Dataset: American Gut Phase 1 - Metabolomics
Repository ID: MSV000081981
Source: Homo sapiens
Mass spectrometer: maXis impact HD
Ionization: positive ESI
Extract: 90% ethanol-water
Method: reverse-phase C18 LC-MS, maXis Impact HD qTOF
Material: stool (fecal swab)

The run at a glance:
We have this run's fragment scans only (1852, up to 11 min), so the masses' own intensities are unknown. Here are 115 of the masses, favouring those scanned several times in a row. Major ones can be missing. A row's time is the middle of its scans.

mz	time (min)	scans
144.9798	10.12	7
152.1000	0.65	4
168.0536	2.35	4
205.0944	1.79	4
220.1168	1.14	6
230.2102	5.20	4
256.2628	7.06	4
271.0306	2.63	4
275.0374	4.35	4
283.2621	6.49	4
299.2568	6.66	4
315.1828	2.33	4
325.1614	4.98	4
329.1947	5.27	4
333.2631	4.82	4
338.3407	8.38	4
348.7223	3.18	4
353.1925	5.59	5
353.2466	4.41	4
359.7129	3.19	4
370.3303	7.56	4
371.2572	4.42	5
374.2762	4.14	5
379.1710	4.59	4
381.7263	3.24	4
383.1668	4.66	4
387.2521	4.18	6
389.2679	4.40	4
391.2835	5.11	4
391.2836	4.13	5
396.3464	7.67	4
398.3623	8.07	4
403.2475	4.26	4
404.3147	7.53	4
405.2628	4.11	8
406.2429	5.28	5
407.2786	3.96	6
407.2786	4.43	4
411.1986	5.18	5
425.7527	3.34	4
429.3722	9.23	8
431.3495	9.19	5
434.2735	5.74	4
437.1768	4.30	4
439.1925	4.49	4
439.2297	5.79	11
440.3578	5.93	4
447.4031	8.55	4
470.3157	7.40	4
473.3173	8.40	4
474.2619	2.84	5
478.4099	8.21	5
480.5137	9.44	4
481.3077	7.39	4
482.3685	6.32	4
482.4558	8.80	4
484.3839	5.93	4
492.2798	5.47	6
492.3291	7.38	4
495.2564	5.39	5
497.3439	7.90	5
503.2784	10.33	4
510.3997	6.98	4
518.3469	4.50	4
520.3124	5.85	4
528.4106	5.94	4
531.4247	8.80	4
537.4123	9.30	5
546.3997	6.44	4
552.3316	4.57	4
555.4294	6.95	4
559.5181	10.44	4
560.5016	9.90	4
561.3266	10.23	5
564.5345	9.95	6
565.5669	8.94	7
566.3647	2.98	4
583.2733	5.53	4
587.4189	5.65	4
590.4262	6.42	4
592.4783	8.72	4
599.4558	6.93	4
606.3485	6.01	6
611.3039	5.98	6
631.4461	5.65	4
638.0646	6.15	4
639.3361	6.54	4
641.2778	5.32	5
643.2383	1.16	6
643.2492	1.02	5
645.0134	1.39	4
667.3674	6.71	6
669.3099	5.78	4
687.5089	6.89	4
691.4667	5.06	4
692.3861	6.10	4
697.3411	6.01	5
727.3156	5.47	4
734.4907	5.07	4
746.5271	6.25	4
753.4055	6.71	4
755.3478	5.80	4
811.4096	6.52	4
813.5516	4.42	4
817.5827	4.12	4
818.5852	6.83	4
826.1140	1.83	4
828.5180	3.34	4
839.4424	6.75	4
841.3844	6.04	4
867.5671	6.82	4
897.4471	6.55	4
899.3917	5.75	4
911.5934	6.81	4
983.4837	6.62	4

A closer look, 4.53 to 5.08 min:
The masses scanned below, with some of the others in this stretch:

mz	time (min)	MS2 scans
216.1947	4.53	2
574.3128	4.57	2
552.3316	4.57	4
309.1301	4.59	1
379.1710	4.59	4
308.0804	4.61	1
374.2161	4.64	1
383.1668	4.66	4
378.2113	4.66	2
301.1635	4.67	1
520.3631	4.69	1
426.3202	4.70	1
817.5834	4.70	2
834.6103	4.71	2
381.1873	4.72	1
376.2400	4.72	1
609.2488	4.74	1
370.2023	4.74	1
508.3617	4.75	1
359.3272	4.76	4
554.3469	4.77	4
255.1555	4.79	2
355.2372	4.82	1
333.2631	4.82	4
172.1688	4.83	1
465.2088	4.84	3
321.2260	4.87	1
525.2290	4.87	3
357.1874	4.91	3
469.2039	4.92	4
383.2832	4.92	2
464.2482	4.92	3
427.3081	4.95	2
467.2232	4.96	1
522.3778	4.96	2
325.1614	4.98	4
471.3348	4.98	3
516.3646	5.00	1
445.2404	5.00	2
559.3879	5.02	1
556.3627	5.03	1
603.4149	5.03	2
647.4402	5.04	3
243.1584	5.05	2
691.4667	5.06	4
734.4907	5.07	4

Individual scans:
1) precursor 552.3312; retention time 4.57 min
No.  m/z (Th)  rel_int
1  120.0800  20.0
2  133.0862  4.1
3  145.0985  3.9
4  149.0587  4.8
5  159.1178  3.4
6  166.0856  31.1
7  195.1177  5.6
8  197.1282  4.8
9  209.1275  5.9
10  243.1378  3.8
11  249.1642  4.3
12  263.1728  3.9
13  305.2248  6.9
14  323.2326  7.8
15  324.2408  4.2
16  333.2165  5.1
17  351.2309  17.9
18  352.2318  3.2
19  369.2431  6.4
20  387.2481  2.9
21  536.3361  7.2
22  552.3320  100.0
Ion C33H46NO6+, likely [M+H]+ of C33H45NO6; structure open. Likely class: Steroids and steroid derivatives.
Candidates for C33H45NO6 [M+H]+, with the chance of each:
CC(CCC(=O)NC(Cc1ccccc1)C(=O)O)C1CCC2C3C(=O)CC4CC(O)CCC4(C)C3CC(=O)C12C (in silico) 0.20
none of these 0.80

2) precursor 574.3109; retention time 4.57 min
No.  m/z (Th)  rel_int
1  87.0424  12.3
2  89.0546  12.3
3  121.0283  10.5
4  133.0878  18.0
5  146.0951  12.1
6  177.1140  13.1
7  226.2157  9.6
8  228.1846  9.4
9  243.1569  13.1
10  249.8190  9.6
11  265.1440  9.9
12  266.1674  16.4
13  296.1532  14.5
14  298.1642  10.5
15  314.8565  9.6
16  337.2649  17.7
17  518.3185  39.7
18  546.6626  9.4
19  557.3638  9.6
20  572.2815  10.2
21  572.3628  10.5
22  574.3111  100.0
Appears at about the same time as scan 1, and the two masses fit one molecule, C33H45NO6, as [M+H]+ there and [M+Na]+ here. That would make the ion C33H45NNaO6+.

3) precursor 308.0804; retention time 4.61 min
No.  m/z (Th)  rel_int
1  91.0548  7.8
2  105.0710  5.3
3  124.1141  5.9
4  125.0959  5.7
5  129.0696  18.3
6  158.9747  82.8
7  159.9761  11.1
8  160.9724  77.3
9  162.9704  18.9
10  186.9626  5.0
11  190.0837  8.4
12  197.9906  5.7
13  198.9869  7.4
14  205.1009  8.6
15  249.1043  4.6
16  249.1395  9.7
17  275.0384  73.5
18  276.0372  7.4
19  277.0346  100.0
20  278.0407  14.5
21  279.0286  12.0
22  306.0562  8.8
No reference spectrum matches. Formula: undetermined. Small ions: 129.0696 C10H9+, 125.0959 C8H13O+.

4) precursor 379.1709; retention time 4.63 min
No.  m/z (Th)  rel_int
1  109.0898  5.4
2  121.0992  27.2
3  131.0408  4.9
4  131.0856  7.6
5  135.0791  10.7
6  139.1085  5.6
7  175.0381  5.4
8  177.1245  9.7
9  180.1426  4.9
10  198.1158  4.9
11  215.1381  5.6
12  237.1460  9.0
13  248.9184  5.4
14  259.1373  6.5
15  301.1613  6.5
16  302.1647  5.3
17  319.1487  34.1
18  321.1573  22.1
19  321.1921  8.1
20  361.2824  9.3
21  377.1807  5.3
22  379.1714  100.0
Best ion formula, uncertain: C18H28NaO7+.

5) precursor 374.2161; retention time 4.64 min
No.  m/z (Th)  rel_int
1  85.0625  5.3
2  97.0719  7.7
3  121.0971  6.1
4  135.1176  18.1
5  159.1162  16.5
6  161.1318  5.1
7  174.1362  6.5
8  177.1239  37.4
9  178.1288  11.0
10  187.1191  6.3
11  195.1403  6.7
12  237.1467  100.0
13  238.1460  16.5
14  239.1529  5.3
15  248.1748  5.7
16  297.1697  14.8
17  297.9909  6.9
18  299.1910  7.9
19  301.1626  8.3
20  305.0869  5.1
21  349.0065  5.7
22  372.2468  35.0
Fragments: 301.1626 C15H25O6+, 237.1467 C14H21O3+, 161.1318 C12H17+, 159.1162 C12H15+. Composition C18H32NO7+; not identified further.

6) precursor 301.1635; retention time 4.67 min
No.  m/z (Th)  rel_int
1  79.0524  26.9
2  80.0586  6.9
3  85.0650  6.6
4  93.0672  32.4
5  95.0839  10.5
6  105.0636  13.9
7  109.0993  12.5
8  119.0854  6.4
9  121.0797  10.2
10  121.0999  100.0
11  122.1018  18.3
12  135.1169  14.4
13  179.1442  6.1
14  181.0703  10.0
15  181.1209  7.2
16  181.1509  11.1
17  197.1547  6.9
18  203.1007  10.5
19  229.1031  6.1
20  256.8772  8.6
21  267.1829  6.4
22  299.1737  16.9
Fragment formulas: 135.1169 C10H15+, 121.0999 C9H13+, 109.0993 C8H13+, 79.0524 C6H7+. Best ion formula, uncertain: C15H25O6+.

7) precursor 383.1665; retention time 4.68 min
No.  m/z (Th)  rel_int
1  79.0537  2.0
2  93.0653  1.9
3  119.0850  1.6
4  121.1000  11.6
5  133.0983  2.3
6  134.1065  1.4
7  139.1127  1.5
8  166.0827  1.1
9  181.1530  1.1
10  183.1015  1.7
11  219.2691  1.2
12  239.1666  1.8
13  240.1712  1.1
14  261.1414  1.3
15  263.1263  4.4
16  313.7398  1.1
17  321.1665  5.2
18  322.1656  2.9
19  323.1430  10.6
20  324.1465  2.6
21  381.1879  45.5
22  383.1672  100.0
Ion C17H28NaO8+, likely [M+Na]+ of C17H28O8; structure open.

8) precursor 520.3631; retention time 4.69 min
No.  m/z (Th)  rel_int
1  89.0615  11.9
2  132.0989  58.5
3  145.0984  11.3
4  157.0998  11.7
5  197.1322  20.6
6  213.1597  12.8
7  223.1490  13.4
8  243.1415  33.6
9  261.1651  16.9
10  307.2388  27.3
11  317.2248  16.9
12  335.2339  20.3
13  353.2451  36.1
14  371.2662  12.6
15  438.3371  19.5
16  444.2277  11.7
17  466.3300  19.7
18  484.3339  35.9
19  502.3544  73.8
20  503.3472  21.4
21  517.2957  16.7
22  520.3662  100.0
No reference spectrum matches. Formula: undetermined. Neutral losses: 3 H2O to 466.3300. Small ions: 157.0998 C12H13+.

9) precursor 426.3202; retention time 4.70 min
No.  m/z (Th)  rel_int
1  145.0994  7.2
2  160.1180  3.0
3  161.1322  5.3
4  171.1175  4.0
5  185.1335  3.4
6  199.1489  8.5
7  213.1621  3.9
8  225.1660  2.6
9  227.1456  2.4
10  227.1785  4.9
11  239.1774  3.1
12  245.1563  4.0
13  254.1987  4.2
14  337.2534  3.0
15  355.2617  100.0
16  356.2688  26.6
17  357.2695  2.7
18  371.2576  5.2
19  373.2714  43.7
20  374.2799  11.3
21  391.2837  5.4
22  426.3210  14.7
C24H40O5, [M+NH4]+: cholic acid or an isomer (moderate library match). C1CC2(C)C(CC1O)CC(O)C1C2CC(O)C2(C)C(C(C)CCC(=O)O)CCC12

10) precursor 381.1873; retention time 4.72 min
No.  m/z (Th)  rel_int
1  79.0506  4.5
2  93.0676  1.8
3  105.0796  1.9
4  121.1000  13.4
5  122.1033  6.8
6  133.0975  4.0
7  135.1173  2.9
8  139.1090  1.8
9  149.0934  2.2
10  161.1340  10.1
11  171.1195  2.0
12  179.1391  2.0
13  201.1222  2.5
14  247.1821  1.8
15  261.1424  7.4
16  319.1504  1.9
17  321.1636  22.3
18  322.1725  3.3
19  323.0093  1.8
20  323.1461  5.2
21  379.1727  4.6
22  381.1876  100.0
Best ion formula, uncertain: C18H30NaO7+.

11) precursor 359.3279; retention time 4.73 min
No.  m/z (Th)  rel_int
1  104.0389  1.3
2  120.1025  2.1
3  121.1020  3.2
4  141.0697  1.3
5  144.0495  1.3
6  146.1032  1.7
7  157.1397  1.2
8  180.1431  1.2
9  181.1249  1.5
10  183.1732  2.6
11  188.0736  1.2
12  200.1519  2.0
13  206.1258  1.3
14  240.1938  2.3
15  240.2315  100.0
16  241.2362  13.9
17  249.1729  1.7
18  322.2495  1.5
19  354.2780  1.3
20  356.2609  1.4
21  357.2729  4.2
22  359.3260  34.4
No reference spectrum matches. Candidate ion formulas, none certain: C20H43N2O3+, score 0.11.

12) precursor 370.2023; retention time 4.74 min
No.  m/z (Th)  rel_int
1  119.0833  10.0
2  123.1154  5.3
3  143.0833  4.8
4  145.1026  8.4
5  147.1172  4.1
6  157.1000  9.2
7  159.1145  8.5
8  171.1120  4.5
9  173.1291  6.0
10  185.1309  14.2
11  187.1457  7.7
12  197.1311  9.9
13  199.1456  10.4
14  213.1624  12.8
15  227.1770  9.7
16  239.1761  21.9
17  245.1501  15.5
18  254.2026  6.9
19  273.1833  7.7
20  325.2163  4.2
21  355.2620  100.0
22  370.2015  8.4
Best ion formula, uncertain: C19H32NO4S+. This scan alone may not settle the call. Some main peaks are unassigned, so the spectrum may be mixed.

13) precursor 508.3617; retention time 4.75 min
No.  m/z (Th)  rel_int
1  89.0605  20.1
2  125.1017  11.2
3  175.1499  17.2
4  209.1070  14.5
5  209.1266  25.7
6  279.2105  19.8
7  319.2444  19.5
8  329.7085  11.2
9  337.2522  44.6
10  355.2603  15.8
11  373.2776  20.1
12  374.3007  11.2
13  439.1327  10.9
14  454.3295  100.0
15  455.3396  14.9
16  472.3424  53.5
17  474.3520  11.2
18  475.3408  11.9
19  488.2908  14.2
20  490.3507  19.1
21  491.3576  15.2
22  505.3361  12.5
Best ion formula, uncertain: C29H50NO6+.

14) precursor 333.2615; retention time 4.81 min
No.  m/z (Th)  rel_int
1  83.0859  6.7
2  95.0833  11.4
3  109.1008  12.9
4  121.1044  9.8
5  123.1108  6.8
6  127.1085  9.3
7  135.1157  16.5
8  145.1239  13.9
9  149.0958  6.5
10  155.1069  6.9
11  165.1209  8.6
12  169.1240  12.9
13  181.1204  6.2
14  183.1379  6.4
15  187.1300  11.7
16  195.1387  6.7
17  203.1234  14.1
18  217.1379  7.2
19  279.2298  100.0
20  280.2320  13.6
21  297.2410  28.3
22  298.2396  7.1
Composition C18H37O5+; not identified further. This scan alone may not settle the call.

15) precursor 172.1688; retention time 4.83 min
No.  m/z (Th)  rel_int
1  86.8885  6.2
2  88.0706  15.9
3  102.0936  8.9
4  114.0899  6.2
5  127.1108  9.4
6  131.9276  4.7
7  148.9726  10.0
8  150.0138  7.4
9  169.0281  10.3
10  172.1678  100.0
Ion C10H22NO+, likely [M+H]+ of C10H21NO; structure open.

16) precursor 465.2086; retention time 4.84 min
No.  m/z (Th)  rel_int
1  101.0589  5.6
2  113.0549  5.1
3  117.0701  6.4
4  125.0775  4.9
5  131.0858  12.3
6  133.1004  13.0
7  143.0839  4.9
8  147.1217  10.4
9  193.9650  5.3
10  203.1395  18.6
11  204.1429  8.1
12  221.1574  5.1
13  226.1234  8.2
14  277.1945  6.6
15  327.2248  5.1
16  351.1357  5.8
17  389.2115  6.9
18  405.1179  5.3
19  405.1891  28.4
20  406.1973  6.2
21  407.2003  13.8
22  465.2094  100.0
Assigned ions: 405.1891 C22H29O7+, 277.1945 C21H25+, 203.1395 C12H20NaO+, 133.1004 C10H13+. Best ion formula, uncertain: C22H34NaO9+.

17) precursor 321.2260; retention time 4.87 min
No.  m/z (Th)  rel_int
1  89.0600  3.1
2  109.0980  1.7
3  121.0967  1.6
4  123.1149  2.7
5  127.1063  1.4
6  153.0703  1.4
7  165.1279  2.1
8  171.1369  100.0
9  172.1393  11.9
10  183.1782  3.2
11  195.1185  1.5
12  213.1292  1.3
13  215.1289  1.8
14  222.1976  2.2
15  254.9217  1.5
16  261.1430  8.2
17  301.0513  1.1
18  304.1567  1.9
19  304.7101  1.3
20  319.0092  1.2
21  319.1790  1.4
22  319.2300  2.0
Likely 2-[2-[2-(2-hydroxyethoxy)ethoxy]ethoxy]ethyl octanoate, CCCCCCCC(=O)OCCOCCOCCOCCO (C16H32O6, [M+H]+). Likely class: Fatty Acyls. This scan alone may not settle the call.
Candidates for C16H32O6 [M+H]+, with the chance of each:
2-[2-[2-(2-hydroxyethoxy)ethoxy]ethoxy]ethyl octanoate, CCCCCCCC(=O)OCCOCCOCCOCCO 0.74
none of these 0.26

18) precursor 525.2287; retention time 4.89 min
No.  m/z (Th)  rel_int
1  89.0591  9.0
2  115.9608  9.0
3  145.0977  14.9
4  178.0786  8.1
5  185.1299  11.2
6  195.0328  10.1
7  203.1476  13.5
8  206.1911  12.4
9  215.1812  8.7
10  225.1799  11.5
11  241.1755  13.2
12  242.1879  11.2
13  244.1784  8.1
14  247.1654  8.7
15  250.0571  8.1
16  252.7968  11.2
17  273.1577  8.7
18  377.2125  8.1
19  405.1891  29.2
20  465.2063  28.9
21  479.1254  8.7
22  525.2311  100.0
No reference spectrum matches. Formula: undetermined. Neutral losses: C2H4O2 to 465.2063. Small ions: 89.0591 C4H9O2+. Possible markers: 89.0591 (polyethylene glycol unit).

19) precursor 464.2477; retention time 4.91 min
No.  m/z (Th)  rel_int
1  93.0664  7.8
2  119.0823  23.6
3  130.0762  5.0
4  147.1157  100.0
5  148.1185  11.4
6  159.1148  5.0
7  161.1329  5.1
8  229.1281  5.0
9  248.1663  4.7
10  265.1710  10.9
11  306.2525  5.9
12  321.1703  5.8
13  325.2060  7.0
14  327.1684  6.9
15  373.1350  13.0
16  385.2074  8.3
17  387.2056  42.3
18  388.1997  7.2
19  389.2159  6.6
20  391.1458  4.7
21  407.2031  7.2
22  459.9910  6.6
Composition C21H38NO10+; not identified further. This scan alone may not settle the call.

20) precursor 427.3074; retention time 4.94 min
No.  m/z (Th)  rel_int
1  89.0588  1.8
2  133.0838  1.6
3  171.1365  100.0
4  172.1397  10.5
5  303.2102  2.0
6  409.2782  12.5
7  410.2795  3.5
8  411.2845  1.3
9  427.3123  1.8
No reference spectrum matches. Candidate ion formulas, none certain: C25H39N4O2+, score 0.14.

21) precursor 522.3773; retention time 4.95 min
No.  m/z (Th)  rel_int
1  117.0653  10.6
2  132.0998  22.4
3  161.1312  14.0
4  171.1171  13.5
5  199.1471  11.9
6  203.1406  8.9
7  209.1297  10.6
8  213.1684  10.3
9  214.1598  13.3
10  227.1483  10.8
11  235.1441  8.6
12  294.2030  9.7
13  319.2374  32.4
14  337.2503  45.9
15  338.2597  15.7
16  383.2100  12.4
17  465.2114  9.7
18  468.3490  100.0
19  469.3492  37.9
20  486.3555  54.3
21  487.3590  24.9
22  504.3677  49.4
Fragments: 504.3677 C30H50NO5+, 486.3555 C30H48NO4+. Composition C30H52NO6+; not identified further.

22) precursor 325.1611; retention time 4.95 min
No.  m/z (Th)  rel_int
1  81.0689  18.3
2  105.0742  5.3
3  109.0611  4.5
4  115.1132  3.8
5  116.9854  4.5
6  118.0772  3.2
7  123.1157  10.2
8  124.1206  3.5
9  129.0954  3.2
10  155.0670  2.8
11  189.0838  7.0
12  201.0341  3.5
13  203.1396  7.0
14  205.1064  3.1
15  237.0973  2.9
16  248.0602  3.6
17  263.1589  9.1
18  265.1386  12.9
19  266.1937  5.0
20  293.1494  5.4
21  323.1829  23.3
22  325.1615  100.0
Best ion formula, uncertain: C15H26NaO6+. This scan alone may not settle the call.

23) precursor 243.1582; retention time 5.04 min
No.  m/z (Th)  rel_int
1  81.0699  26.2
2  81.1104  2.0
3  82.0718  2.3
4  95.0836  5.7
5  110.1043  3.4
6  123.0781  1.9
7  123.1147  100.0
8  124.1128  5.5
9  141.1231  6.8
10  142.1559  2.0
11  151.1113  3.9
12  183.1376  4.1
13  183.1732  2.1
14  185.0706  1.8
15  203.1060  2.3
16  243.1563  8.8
Fragments: 183.1376 C11H19O2+, 123.1147 C9H15+, 95.0836 C7H11+, 81.0699 C6H9+. Ion C13H23O4+, likely [M+H]+ of C13H22O4; structure open.

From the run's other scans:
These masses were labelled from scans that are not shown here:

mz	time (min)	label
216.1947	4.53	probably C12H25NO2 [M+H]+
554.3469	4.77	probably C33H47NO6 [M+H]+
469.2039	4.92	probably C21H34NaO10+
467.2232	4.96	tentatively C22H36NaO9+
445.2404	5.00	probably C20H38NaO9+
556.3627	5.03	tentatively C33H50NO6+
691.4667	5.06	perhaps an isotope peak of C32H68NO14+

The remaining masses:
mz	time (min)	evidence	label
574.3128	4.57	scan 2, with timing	probably [M+Na]+ of the molecule that gives 552.3316 (C33H45NO6)
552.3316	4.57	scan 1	probably C33H45NO6 [M+H]+
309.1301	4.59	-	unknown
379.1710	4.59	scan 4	tentatively C18H28NaO7+
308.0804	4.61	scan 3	unknown
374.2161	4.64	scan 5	probably C18H32NO7+
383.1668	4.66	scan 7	probably C17H28O8 [M+Na]+
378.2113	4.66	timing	probably [M+NH4]+ of the molecule that gives 383.1668 (C17H28O8)
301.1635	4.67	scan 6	tentatively C15H25O6+
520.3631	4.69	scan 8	unknown
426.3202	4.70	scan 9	tentatively cholic acid or an isomer, C24H40O5 [M+NH4]+
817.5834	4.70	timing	probably [2M+H]+ of the molecule that gives 426.3202 (tentatively cholic acid or an isomer)
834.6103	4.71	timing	probably [2M+NH4]+ of the molecule that gives 426.3202 (tentatively cholic acid or an isomer)
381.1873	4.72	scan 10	tentatively C18H30NaO7+
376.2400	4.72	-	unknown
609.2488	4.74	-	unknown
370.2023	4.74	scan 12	tentatively C19H32NO4S+ (the spectrum may be mixed)
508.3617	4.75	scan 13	tentatively C29H50NO6+
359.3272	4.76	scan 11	unknown
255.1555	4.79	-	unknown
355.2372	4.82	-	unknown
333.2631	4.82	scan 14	probably C18H37O5+
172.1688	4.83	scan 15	probably C10H21NO [M+H]+
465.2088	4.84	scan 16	tentatively C22H34NaO9+
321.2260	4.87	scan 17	likely 2-[2-[2-(2-hydroxyethoxy)ethoxy]ethoxy]ethyl octanoate, C16H32O6 [M+H]+, usually a lab contaminant
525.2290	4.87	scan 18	unknown
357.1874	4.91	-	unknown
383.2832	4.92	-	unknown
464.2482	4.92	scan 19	probably C21H38NO10+
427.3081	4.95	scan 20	unknown
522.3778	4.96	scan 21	probably C30H52NO6+
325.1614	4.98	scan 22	tentatively C15H26NaO6+
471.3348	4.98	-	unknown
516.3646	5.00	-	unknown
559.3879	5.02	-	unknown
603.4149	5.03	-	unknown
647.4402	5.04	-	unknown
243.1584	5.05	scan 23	probably C13H22O4 [M+H]+
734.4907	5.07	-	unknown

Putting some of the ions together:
- At 4.57 min, 2 masses probably come from one molecule, C33H45NO6: 552.3316 [M+H]+ and 574.3128 [M+Na]+.
- At 4.66 min, 2 masses probably come from one molecule, C17H28O8: 383.1668 [M+Na]+ and 378.2113 [M+NH4]+.
- At 4.70 min, 3 masses probably come from one molecule, tentatively cholic acid or an isomer (C24H40O5): 426.3202 [M+NH4]+, 817.5834 [2M+H]+ and 834.6103 [2M+NH4]+.